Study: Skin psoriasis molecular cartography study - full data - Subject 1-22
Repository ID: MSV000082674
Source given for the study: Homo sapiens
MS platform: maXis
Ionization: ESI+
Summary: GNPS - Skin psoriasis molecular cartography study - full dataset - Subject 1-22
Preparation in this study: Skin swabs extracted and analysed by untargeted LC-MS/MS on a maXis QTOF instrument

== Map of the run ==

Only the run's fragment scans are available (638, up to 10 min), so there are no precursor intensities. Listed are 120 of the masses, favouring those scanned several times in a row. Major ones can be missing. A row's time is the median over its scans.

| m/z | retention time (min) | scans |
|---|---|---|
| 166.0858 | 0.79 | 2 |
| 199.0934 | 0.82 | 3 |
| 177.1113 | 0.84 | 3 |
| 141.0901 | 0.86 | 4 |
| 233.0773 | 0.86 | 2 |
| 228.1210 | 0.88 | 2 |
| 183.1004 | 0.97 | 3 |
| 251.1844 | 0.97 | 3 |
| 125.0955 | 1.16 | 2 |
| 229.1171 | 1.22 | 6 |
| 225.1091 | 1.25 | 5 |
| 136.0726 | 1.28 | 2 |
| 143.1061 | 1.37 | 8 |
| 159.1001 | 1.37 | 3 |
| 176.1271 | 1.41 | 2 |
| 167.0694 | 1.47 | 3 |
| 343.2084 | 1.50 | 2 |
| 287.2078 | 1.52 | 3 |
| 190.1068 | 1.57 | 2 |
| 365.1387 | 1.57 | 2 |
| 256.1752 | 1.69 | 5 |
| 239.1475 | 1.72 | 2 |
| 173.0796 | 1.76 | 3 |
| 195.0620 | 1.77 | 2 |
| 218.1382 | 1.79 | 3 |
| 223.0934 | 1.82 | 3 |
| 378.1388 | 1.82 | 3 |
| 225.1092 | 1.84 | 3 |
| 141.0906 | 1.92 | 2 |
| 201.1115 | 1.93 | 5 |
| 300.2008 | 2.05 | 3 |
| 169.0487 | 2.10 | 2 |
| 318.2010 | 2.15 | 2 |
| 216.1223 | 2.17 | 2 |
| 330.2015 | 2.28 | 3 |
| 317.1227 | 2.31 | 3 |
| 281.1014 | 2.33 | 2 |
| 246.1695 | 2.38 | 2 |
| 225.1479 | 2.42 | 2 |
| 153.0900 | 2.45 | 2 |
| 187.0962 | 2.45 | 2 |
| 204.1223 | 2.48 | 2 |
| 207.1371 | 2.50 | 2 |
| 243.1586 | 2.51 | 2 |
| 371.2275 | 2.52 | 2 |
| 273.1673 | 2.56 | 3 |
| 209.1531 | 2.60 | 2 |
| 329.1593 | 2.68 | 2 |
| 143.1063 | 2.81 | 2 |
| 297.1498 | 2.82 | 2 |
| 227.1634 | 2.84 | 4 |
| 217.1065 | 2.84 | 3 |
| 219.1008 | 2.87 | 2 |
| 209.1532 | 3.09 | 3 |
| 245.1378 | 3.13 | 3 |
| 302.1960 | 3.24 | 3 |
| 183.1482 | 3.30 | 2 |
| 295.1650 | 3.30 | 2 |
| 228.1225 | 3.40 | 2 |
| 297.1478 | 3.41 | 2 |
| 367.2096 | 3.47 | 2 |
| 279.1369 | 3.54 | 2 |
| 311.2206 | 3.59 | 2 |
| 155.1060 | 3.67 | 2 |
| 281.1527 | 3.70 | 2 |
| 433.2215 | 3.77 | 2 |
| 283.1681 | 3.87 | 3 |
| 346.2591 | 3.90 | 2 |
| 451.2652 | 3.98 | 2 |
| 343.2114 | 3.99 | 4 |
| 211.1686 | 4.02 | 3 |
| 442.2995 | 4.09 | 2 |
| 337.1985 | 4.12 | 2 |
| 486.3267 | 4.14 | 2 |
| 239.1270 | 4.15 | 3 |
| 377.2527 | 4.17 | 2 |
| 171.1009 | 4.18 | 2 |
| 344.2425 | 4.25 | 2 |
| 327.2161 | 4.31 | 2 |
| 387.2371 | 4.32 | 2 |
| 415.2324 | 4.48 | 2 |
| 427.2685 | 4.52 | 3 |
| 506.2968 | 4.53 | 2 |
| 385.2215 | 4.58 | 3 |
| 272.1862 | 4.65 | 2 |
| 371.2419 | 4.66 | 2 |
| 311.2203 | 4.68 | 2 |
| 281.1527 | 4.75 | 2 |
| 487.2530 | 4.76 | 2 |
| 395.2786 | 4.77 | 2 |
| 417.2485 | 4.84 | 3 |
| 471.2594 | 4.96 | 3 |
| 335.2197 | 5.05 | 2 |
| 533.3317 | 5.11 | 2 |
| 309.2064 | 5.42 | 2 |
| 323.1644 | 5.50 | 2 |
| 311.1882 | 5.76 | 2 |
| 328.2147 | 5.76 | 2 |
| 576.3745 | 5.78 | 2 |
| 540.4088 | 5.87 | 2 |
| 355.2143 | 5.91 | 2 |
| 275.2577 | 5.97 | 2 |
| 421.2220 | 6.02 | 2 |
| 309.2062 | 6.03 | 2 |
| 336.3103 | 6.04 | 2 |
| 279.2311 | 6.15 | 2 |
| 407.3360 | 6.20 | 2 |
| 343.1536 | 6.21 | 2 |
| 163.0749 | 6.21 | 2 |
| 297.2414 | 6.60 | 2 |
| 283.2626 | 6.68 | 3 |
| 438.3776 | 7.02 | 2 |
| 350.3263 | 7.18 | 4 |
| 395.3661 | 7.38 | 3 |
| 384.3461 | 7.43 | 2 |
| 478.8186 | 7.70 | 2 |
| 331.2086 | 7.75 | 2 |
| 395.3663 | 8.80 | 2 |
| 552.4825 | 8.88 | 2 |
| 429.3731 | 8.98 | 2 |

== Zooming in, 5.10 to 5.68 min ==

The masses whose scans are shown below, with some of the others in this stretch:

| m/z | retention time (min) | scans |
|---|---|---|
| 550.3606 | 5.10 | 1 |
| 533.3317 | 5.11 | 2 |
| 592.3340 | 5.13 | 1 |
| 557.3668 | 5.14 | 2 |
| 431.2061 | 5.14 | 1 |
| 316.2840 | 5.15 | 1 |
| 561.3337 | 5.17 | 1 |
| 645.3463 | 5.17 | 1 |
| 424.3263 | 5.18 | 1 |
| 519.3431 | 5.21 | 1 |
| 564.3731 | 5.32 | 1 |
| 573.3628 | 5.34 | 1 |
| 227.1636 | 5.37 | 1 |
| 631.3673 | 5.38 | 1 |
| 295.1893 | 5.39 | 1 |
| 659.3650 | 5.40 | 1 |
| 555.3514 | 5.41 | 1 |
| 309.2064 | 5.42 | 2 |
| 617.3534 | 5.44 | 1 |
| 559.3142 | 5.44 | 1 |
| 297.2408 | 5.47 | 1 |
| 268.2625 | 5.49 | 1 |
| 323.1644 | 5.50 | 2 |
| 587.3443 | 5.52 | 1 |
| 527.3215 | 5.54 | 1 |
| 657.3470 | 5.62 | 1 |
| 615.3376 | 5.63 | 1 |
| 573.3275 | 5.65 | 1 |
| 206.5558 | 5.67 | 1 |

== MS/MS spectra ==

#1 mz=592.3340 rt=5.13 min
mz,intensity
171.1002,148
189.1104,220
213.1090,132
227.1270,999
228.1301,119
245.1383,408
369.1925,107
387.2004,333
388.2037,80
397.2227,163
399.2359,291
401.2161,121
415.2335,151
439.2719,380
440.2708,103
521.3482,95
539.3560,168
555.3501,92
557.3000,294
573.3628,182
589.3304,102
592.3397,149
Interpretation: Ion formula C28H50NO12+; adduct and structure open.
Assigned peaks: 171.1002 C9H15O3+; 189.1104 C9H17O4+; 227.1270 C12H19O4+; 245.1383 C12H21O5+; 387.2004 C19H31O8+; 397.2227 C21H33O7+; 399.2359 C21H35O7+; 401.2161 C20H33O8+; 415.2335 C21H35O8+

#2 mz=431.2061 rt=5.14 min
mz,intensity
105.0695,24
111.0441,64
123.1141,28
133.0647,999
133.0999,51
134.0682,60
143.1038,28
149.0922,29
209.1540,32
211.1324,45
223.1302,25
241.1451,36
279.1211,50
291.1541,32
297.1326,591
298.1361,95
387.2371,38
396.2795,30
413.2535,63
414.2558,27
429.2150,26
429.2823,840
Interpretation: Best ion formula, uncertain: C24H31O7+. A better scan would help confirm this.
Assigned peaks: 111.0441 C6H7O2+; 133.0647 C9H9O+; 133.0999 C10H13+; 211.1324 C12H19O3+; 279.1211 C15H19O5+; 297.1326 C15H21O6+

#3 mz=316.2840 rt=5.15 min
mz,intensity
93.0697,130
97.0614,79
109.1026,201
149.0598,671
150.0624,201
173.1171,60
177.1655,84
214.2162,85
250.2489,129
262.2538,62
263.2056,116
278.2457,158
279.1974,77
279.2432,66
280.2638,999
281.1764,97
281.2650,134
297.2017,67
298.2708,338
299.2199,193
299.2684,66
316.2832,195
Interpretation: Ion C18H38NO3+, likely [M+H]+ of C18H37NO3; structure open.

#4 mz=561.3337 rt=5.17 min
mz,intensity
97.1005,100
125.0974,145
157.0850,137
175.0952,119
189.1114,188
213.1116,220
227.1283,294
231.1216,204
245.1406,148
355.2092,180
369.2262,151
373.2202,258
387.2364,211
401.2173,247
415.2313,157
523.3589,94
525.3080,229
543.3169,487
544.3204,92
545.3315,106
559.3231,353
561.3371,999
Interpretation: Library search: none. No formula scored well. Mass differences fit 2 H2O to 525.3080. Low-mass fragments fit 97.1005 C7H13+.

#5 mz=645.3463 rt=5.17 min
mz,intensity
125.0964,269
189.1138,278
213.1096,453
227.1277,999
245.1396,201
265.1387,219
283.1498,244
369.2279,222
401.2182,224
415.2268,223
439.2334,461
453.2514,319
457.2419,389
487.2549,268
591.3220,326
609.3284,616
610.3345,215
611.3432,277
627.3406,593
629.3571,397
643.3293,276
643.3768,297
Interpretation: Best ion formula, uncertain: C32H53O13+.
Assigned peaks: 125.0964 C8H13O+; 213.1096 C11H17O4+; 227.1277 C12H19O4+; 369.2279 C20H33O6+; 401.2182 C20H33O8+; 439.2334 C23H35O8+; 457.2419 C23H37O9+; 487.2549 C24H39O10+; 609.3284 C32H49O11+

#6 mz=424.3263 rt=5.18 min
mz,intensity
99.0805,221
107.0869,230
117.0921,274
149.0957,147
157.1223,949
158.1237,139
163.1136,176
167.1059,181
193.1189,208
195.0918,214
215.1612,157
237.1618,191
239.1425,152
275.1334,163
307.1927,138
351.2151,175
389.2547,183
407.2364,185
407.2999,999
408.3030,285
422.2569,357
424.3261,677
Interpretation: Ion formula C21H46NO7+; adduct and structure open. A better scan would help confirm this.

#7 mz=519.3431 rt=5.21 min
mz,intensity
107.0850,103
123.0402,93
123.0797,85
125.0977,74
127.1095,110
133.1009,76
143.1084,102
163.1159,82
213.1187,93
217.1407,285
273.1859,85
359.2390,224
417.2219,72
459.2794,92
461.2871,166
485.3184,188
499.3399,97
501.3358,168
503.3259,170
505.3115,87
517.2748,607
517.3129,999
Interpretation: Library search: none. No formula scored well. Low-mass fragments fit 133.1009 C10H13+, 107.0850 C8H11+.

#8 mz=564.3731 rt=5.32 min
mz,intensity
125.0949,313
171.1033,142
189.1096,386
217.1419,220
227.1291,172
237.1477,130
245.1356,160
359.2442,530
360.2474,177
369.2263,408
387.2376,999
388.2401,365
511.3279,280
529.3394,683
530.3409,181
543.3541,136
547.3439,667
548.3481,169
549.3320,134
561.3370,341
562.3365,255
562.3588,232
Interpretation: Best ion formula, uncertain: C28H54NO10+.

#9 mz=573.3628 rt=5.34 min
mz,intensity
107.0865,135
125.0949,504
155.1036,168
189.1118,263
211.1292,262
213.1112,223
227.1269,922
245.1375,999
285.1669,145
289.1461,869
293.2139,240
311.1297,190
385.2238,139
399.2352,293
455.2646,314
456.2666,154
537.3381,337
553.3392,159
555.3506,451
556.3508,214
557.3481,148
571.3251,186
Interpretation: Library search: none. Formula candidates: C31H49N4O6+, score 0.22. Mass differences fit H2O to 555.3506, 2 H2O to 537.3381.

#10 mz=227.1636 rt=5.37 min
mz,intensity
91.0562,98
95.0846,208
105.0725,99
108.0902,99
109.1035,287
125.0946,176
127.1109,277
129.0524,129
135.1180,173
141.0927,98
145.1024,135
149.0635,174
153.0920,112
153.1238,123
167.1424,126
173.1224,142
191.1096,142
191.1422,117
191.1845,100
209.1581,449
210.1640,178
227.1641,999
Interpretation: Ion formula C13H23O3+; adduct and structure open.

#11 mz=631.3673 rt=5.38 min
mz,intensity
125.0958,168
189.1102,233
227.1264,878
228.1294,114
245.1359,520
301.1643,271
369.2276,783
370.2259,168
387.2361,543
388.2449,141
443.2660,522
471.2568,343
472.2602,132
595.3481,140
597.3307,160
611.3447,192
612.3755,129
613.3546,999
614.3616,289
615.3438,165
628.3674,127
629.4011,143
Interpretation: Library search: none. No formula scored well. Mass differences fit H2O to 613.3546.

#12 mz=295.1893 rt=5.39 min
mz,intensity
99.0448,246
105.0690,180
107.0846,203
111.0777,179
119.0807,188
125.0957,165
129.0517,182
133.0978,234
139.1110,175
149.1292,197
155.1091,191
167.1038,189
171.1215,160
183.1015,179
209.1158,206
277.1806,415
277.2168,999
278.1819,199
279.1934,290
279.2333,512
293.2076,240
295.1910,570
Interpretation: Best ion formula, uncertain: C17H27O4+. Much of the strong signal is not assigned to this ion.

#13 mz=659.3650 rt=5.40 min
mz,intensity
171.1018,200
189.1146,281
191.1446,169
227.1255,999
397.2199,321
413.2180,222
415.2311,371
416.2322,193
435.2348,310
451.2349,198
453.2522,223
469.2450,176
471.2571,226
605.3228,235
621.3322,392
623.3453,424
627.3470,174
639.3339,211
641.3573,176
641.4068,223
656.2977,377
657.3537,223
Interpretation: Best ion formula, uncertain: C33H55O13+. A better scan would help confirm this.

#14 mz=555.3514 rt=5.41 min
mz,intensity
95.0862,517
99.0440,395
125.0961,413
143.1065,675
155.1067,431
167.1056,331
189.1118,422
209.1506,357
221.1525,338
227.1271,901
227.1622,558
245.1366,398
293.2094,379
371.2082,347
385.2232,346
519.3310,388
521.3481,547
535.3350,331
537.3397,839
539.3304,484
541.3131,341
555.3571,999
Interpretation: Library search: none. No formula scored well. Mass differences fit H2O to 537.3397, 2 H2O to 519.3310. Low-mass fragments fit 155.1067 C9H15O2+, 143.1065 C8H15O2+, 125.0961 C8H13O+, 95.0862 C7H11+.

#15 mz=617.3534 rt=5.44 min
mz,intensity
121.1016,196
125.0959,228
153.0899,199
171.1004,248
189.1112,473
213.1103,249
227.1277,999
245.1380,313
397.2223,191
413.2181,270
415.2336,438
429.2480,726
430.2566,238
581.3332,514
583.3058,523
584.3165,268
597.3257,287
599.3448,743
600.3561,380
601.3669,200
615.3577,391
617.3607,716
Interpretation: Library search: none. Formula candidates: C32H49N4O8+, score 0.14. Mass differences fit 2 H2O to 581.3332. Low-mass fragments fit 121.1016 C9H13+.

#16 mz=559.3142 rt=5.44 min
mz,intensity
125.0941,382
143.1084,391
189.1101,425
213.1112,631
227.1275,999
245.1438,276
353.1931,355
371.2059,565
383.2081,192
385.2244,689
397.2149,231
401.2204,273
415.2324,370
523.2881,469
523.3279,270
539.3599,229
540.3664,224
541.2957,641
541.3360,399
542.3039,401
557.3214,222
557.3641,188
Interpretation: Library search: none. No formula scored well. Mass differences fit 2 H2O to 523.2881.

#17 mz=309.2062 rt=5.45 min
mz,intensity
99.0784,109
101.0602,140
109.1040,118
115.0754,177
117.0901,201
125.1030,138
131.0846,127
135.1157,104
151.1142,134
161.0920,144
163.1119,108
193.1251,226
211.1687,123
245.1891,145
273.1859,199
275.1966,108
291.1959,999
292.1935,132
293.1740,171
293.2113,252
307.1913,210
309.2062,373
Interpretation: Ion formula C18H29O4+; adduct and structure open.
Assigned peaks: 101.0602 C5H9O2+; 115.0754 C6H11O2+; 117.0901 C6H13O2+; 131.0846 C10H11+; 135.1157 C10H15+; 163.1119 C11H15O+; 211.1687 C13H23O2+; 245.1891 C17H25O+; 291.1959 C18H27O3+; 293.1740 C17H25O4+; 309.2062 precursor

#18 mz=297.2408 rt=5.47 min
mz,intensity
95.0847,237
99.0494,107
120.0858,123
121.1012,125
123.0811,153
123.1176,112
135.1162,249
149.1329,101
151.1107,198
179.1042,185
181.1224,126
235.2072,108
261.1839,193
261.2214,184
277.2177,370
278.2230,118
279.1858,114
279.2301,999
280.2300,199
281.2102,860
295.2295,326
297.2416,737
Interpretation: Ion formula C18H33O3+; adduct and structure open.
Assigned peaks: 95.0847 C7H11+; 121.1012 C9H13+; 135.1162 C10H15+; 149.1329 C11H17+; 151.1107 C10H15O+; 181.1224 C11H17O2+; 261.2214 C18H29O+; 279.2301 C18H31O2+; 281.2102 C17H29O3+; 297.2416 precursor

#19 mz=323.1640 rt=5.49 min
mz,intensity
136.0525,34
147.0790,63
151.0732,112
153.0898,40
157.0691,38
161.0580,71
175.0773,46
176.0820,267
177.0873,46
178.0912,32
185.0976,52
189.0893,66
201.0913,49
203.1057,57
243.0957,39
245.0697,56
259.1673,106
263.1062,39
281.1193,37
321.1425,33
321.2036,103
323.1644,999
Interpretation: Best ion formula, uncertain: C21H23O3+.

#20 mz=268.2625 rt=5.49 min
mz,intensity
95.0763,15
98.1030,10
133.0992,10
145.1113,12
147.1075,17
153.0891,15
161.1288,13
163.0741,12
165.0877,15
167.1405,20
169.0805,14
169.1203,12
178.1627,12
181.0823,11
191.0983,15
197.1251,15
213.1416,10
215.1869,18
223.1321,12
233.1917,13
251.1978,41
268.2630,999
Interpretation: Best ion formula, uncertain: C17H34NO+. A better scan would help confirm this.

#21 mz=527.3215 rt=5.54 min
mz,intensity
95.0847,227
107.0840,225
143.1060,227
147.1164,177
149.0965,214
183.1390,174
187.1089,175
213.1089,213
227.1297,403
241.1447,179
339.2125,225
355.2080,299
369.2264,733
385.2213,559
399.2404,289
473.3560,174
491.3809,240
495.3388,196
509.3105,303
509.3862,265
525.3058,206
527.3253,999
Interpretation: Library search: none. Formula candidates: C29H43N4O5+, score 0.09. Mass differences fit H2O to 509.3105. Low-mass fragments fit 149.0965 C10H13O+, 147.1164 C11H15+, 95.0847 C7H11+.

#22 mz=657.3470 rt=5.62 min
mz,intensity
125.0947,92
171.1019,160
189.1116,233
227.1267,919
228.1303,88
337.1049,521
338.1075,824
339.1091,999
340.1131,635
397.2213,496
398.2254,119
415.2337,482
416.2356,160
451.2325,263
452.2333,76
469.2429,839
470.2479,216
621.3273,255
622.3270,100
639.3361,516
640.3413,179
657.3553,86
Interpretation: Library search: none. Formula candidates: C38H49N4O4S+, score 0.11. Mass differences fit H2O to 639.3361.

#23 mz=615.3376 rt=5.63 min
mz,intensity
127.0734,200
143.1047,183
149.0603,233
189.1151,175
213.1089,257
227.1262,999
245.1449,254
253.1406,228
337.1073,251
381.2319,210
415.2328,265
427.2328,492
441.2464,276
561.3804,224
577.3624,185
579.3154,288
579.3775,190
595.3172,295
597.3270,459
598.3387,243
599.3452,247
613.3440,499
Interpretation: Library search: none. No formula scored well. Mass differences fit H2O to 597.3270, 2 H2O to 579.3154.

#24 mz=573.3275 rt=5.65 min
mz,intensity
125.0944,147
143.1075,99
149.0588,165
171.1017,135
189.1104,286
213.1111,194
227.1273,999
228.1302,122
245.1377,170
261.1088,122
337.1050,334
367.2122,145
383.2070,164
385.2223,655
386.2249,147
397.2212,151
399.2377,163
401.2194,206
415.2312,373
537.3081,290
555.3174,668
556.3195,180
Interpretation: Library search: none. Formula candidates: C30H45N4O7+, score 0.19. Mass differences fit H2O to 555.3174.

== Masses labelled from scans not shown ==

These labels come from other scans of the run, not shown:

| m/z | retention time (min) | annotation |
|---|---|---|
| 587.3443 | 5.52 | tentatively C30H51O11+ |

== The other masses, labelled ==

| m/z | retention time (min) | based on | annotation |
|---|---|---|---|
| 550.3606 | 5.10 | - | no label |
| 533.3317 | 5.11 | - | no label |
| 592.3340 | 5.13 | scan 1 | C28H50NO12+ |
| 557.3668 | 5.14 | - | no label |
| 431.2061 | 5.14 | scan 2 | tentatively C24H31O7+ |
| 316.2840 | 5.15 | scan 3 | probably C18H37NO3 [M+H]+ |
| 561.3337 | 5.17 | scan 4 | no label |
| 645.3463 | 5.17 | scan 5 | tentatively C32H53O13+ |
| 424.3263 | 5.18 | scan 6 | probably C21H46NO7+ |
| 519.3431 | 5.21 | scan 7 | no label |
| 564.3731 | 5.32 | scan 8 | tentatively C28H54NO10+ |
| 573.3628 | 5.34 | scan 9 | no label |
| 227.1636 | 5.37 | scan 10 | probably C13H23O3+ |
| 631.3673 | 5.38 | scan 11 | no label |
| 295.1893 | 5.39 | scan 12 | tentatively C17H27O4+ (the spectrum may be mixed) |
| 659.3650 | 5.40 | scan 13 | tentatively C33H55O13+ |
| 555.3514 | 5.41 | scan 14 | no label |
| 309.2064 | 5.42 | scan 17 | C18H29O4+ |
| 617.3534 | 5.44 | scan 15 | no label |
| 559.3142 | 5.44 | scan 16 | no label |
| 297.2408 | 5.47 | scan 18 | C18H33O3+ |
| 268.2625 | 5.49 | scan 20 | tentatively C17H34NO+ |
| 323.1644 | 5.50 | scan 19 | tentatively C21H23O3+ |
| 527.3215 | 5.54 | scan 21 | no label |
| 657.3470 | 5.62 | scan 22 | no label |
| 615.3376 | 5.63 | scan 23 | no label |
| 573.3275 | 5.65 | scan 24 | no label |
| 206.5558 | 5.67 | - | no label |